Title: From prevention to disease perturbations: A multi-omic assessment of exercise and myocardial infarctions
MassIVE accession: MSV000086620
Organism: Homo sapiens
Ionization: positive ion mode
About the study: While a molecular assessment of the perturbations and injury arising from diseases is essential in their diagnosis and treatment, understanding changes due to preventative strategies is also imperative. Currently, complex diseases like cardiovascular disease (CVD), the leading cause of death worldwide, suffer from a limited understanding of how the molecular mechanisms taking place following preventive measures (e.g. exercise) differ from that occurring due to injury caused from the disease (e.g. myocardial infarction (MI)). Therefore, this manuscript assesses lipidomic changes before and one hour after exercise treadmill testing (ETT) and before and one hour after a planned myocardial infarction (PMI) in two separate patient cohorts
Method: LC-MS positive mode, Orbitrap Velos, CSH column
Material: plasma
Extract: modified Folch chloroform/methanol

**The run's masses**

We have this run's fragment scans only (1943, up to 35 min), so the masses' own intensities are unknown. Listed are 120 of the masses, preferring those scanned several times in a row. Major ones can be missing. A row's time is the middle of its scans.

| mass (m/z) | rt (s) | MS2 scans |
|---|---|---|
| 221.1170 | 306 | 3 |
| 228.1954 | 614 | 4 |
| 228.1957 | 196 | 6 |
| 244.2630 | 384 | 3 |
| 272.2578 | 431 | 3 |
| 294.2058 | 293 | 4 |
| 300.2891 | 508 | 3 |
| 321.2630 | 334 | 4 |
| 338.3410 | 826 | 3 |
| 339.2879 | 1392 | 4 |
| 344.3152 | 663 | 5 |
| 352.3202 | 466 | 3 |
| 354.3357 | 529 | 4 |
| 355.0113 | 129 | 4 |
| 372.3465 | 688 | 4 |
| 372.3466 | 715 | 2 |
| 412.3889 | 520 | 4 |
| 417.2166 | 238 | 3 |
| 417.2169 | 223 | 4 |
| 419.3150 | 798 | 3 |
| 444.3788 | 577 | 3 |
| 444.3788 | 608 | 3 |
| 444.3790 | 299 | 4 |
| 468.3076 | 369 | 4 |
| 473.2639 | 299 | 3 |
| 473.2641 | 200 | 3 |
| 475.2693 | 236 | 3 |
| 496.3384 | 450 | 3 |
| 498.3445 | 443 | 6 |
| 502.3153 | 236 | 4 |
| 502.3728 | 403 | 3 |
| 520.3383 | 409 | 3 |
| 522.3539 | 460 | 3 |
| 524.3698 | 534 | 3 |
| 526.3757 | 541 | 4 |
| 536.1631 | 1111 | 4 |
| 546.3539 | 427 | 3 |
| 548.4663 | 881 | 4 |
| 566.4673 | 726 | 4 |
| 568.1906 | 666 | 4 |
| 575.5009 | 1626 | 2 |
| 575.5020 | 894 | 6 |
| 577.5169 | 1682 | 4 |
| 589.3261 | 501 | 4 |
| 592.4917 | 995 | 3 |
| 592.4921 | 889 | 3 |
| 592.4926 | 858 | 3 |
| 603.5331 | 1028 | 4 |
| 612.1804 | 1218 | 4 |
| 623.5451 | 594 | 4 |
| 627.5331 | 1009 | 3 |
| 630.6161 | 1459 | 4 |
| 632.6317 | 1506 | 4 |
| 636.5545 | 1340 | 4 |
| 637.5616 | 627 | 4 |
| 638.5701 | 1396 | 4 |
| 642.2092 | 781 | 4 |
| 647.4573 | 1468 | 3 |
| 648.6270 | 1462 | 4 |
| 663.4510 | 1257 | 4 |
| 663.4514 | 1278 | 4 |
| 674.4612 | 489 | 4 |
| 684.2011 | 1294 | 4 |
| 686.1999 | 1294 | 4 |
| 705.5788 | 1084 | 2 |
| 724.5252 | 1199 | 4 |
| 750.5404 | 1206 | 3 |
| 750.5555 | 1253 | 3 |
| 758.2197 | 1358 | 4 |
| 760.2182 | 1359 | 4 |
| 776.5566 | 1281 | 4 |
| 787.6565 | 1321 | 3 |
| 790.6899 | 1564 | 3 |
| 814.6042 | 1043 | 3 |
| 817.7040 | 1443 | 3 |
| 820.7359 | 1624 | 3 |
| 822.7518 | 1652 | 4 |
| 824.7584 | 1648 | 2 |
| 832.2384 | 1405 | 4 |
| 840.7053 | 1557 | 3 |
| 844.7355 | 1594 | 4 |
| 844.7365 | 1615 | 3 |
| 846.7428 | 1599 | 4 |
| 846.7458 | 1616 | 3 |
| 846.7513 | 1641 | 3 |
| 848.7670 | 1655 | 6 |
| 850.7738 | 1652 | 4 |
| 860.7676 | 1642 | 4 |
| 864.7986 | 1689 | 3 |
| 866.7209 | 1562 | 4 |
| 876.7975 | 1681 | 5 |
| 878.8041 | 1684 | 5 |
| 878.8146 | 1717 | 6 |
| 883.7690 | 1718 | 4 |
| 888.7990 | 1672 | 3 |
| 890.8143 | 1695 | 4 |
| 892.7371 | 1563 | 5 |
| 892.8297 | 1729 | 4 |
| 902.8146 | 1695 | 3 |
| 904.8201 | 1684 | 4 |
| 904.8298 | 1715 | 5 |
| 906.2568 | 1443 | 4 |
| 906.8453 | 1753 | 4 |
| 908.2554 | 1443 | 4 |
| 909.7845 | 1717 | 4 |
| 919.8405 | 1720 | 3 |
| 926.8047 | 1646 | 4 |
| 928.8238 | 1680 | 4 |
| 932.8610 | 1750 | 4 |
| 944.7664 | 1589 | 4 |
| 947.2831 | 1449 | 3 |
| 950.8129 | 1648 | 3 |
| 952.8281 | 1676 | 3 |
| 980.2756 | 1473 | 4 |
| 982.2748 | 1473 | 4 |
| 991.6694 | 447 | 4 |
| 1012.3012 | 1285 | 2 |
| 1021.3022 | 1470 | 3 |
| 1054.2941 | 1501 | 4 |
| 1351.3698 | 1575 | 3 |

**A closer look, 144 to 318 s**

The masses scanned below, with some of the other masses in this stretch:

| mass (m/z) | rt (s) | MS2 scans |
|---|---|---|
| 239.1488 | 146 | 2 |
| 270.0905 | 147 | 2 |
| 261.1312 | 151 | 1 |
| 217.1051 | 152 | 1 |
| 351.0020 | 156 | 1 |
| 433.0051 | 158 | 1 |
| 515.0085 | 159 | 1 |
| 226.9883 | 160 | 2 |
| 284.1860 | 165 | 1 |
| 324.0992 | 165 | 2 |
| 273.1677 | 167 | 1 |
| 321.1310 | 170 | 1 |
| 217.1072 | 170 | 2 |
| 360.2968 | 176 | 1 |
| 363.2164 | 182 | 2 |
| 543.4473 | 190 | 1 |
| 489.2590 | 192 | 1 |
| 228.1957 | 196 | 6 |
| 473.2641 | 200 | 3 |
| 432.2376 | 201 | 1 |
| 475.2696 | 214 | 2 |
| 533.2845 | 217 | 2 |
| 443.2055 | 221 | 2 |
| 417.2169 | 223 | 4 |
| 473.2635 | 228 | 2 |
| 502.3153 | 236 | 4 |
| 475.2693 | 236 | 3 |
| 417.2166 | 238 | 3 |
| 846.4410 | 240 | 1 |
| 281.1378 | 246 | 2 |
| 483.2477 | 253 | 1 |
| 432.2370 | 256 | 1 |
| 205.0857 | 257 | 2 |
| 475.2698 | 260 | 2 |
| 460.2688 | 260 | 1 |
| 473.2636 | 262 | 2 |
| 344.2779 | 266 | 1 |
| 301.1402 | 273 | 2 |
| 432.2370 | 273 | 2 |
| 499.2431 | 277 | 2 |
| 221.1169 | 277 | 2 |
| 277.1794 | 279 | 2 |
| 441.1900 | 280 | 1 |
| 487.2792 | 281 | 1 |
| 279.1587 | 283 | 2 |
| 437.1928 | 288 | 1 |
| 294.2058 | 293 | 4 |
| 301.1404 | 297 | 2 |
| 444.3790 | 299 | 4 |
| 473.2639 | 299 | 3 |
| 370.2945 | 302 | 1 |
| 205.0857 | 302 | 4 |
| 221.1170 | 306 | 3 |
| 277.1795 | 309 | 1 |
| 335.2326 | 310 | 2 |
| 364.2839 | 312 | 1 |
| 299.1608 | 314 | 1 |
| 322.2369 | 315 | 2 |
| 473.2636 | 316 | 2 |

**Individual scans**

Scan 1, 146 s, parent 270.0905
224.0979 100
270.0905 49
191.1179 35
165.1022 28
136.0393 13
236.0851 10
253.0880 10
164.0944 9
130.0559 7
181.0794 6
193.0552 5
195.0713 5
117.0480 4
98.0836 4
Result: Formula candidates: C11H16N3O3S+ 0.15. Fragments with one fitting formula: 165.1022 C9H13N2O+.

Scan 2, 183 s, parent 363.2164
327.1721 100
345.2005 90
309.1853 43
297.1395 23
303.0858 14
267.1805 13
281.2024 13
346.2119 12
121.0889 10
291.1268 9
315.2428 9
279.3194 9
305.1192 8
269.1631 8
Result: Composition C21H31O5+; not identified further. A better scan would help confirm this.

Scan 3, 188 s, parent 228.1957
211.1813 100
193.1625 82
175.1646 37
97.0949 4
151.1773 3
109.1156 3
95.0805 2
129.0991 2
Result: Composition C13H26NO2+; not identified further. A better scan would help confirm this. Much of the strong signal is not assigned to this ion.

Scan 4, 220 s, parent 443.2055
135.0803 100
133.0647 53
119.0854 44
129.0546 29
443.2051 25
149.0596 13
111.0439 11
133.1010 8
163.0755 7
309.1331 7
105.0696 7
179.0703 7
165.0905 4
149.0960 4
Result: Tentative composition C25H31O7+.
Annotated peaks: 443.2051 C25H31O7+ (precursor) | 309.1331 C16H21O6+ loss of C9H10O | 179.0703 C10H11O3+ | 163.0755 C10H11O2+ | 149.0596 C9H9O2+ | 135.0803 C9H11O+ | 133.1010 C10H13+ | 133.0647 C9H9O+ | 129.0546 C6H9O3+ | 119.0854 C9H11+ | 111.0439 C6H7O2+ | 105.0696 C8H9+

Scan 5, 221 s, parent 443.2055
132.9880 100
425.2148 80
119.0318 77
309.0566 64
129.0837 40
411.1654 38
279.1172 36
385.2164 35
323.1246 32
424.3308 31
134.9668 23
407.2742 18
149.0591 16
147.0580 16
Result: Tentative composition C25H31O7+. A better scan would help confirm this. Much of the strong signal is not assigned to this ion.

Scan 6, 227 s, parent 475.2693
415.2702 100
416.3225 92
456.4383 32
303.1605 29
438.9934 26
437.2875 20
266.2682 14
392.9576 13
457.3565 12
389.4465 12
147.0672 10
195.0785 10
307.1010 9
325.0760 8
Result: Tentative composition C28H35N4O3+. A better scan would help confirm this.

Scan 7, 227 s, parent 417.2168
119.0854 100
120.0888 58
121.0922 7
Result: Formula candidates: C26H29N2O3+ 0.34. Fragments with one fitting formula: 119.0854 C9H11+.

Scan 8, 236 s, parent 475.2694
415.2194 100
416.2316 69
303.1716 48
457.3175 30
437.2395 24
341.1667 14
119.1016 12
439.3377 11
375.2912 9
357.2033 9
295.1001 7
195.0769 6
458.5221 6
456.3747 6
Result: Tentative composition C28H35N4O3+. A better scan would help confirm this.

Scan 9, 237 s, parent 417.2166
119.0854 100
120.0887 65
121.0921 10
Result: Formula candidates: C26H29N2O3+ 0.26. Fragments with one fitting formula: 119.0854 C9H11+.

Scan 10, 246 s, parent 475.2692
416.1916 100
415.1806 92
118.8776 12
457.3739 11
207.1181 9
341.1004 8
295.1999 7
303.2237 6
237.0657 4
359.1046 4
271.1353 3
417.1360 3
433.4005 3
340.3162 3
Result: Tentative composition C28H35N4O3+. A better scan would help confirm this. Much of the strong signal is not assigned to this ion.

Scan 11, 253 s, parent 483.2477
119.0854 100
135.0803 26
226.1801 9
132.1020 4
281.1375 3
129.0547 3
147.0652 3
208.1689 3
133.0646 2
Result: Formula candidates: C27H35N2O6+ 0.86. Top candidate: [M+H]+ of C27H34N2O6. Assuming C27H35N2O6+: assigned product ions: 226.1801 C13H24NO2+, 135.0803 C9H11O+, 119.0854 C9H11+.

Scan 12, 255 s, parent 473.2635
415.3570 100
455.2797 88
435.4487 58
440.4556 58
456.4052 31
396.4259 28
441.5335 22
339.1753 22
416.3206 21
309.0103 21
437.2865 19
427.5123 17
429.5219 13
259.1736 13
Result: Tentative composition C26H37N2O6+. A better scan would help confirm this. Much of the strong signal is not assigned to this ion.

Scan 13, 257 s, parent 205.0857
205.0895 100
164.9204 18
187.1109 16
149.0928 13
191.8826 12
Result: Tentative composition C12H13O3+. A better scan would help confirm this.

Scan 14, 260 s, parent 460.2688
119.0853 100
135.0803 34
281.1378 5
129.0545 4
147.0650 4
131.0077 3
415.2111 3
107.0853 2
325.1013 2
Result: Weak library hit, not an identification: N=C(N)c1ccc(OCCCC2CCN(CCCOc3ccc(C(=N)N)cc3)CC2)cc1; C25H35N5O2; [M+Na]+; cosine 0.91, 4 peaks. Formula candidates: C26H38NO6+ 0.59. Assuming C26H38NO6+: fragment formulas: 281.1378 C15H21O5+, 135.0803 C9H11O+, 119.0853 C9H11+.

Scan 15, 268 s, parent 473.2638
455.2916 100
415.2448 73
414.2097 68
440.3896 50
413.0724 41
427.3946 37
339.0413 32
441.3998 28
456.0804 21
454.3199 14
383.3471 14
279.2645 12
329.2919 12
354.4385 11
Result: Tentative composition C26H37N2O6+. A better scan would help confirm this. Much of the strong signal is not assigned to this ion.

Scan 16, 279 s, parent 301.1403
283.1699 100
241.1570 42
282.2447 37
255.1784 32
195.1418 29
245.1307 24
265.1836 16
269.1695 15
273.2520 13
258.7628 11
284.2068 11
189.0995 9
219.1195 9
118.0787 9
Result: Tentative composition C16H22NaO4+.

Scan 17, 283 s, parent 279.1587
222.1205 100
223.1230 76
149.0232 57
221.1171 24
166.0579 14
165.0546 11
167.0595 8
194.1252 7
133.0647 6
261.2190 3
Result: C16H23O4+; most likely C16H22O4 as [M+H]+. No structure assigned.

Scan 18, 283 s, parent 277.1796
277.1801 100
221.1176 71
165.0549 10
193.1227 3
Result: C17H25O3+; most likely C17H24O3 as [M+H]+. No structure assigned.
Annotated peaks: 277.1801 C17H25O3+ (precursor) | 221.1176 C13H17O3+ loss of C4H8 | 193.1227 C12H17O2+ loss of C5H8O | 165.0549 C9H9O3+ loss of C8H16

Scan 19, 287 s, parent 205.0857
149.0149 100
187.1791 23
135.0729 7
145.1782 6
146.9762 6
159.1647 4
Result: Tentative composition C12H13O3+. A better scan would help confirm this. Much of the strong signal is not assigned to this ion.

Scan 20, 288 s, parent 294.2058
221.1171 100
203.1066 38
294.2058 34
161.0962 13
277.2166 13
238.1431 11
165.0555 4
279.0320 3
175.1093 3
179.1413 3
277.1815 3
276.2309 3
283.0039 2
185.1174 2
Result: Composition C17H28NO3+; not identified further. A better scan would help confirm this.
Annotated peaks: 294.2058 C17H28NO3+ (precursor) | 238.1431 C13H20NO3+ loss of C4H8 | 221.1171 C13H17O3+ loss of C4H11N | 161.0962 C11H13O+ loss of C6H15NO2

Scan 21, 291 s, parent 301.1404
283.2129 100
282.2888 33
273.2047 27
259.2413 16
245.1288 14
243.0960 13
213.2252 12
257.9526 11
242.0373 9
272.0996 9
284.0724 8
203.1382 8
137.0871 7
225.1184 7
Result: Composition C16H22NaO4+; not identified further. Another ion of the same compound would help confirm this.

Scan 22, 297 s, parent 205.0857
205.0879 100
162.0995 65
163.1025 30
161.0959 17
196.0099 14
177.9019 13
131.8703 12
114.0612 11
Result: Tentative composition C12H13O3+. A better scan would help confirm this.

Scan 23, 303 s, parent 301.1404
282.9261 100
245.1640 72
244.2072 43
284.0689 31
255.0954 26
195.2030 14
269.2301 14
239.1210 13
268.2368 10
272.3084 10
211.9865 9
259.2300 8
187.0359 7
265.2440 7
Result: Tentative composition C16H22NaO4+. Another ion of the same compound would help confirm this.

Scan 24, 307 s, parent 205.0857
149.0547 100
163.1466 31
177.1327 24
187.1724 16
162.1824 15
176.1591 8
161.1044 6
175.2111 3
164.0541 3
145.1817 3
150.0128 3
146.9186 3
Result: Tentative composition C12H13O3+. A better scan would help confirm this. Much of the strong signal is not assigned to this ion.

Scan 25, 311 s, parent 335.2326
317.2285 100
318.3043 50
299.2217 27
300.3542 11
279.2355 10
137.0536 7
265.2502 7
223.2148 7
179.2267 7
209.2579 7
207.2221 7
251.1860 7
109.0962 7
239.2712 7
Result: Tentative composition C19H31N2O3+. A better scan would help confirm this. Much of the strong signal is not assigned to this ion.

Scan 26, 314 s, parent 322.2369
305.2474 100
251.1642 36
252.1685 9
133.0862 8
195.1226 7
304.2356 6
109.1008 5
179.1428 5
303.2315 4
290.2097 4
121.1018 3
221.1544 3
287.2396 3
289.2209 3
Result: Tentative composition C19H32NO3+.

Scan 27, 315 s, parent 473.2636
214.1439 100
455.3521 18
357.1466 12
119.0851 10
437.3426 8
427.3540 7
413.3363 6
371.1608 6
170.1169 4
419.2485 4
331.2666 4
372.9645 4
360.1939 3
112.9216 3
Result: Tentative composition C26H37N2O6+. Likely class: Carboxylic acids and derivatives. A better scan would help confirm this.
Annotated peaks: 371.1608 C20H23N2O5+ loss of C6H14O | 214.1439 C11H20NO3+ | 170.1169 C9H16NO2+ | 119.0851 C9H11+

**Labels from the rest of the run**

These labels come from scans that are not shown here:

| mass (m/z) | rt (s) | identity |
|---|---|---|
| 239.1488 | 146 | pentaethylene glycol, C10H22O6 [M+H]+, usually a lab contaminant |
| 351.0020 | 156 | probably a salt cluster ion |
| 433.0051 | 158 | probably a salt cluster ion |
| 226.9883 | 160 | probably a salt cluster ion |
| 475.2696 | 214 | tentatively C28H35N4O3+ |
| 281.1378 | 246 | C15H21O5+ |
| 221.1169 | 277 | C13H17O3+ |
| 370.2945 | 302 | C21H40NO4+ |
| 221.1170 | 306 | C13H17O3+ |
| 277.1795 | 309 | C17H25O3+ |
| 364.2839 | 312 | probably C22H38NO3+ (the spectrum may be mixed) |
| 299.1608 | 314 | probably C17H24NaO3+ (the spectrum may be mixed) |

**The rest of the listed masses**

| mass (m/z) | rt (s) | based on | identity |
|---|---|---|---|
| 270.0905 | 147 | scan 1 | unassigned |
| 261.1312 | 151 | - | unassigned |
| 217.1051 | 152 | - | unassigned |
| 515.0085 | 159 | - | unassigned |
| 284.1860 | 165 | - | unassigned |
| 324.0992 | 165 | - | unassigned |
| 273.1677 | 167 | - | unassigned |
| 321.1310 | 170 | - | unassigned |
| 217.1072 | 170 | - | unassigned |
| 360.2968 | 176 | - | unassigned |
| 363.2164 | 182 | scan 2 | probably C21H31O5+ |
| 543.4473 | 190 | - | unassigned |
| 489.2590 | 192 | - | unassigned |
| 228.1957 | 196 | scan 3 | probably C13H26NO2+ (the spectrum may be mixed) |
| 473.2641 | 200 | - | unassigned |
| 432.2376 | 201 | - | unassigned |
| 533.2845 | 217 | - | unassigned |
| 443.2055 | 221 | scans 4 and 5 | tentatively C25H31O7+ |
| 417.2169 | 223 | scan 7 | unassigned |
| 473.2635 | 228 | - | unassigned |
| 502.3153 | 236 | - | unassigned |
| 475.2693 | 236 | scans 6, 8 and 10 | tentatively C28H35N4O3+ |
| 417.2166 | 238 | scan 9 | unassigned |
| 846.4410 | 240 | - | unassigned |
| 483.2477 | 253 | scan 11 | unassigned |
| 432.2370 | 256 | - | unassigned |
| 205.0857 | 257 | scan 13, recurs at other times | tentatively C12H13O3+ (perhaps background, or a peak's tail) |
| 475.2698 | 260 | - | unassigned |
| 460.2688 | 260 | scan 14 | unassigned |
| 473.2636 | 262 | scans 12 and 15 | tentatively C26H37N2O6+ (the spectrum may be mixed) |
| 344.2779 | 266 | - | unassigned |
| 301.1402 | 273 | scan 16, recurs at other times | tentatively C16H22NaO4+ (perhaps background, or a peak's tail) |
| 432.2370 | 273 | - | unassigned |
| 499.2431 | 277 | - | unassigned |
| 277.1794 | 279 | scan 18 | probably C17H24O3 [M+H]+ |
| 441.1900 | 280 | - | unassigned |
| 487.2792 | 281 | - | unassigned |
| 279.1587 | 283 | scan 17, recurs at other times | probably C16H22O4 [M+H]+ (perhaps background, or a peak's tail) |
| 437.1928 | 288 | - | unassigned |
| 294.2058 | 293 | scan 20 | probably C17H28NO3+ |
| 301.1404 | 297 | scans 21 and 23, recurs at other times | probably C16H22NaO4+ (perhaps background, or a peak's tail) |
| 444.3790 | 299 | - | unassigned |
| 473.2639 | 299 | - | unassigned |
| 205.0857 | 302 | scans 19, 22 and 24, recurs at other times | tentatively C12H13O3+ (the spectrum may be mixed) (perhaps background, or a peak's tail) |
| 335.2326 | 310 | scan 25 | tentatively C19H31N2O3+ (the spectrum may be mixed) |
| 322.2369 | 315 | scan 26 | tentatively C19H32NO3+ |
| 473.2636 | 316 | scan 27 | tentatively C26H37N2O6+ |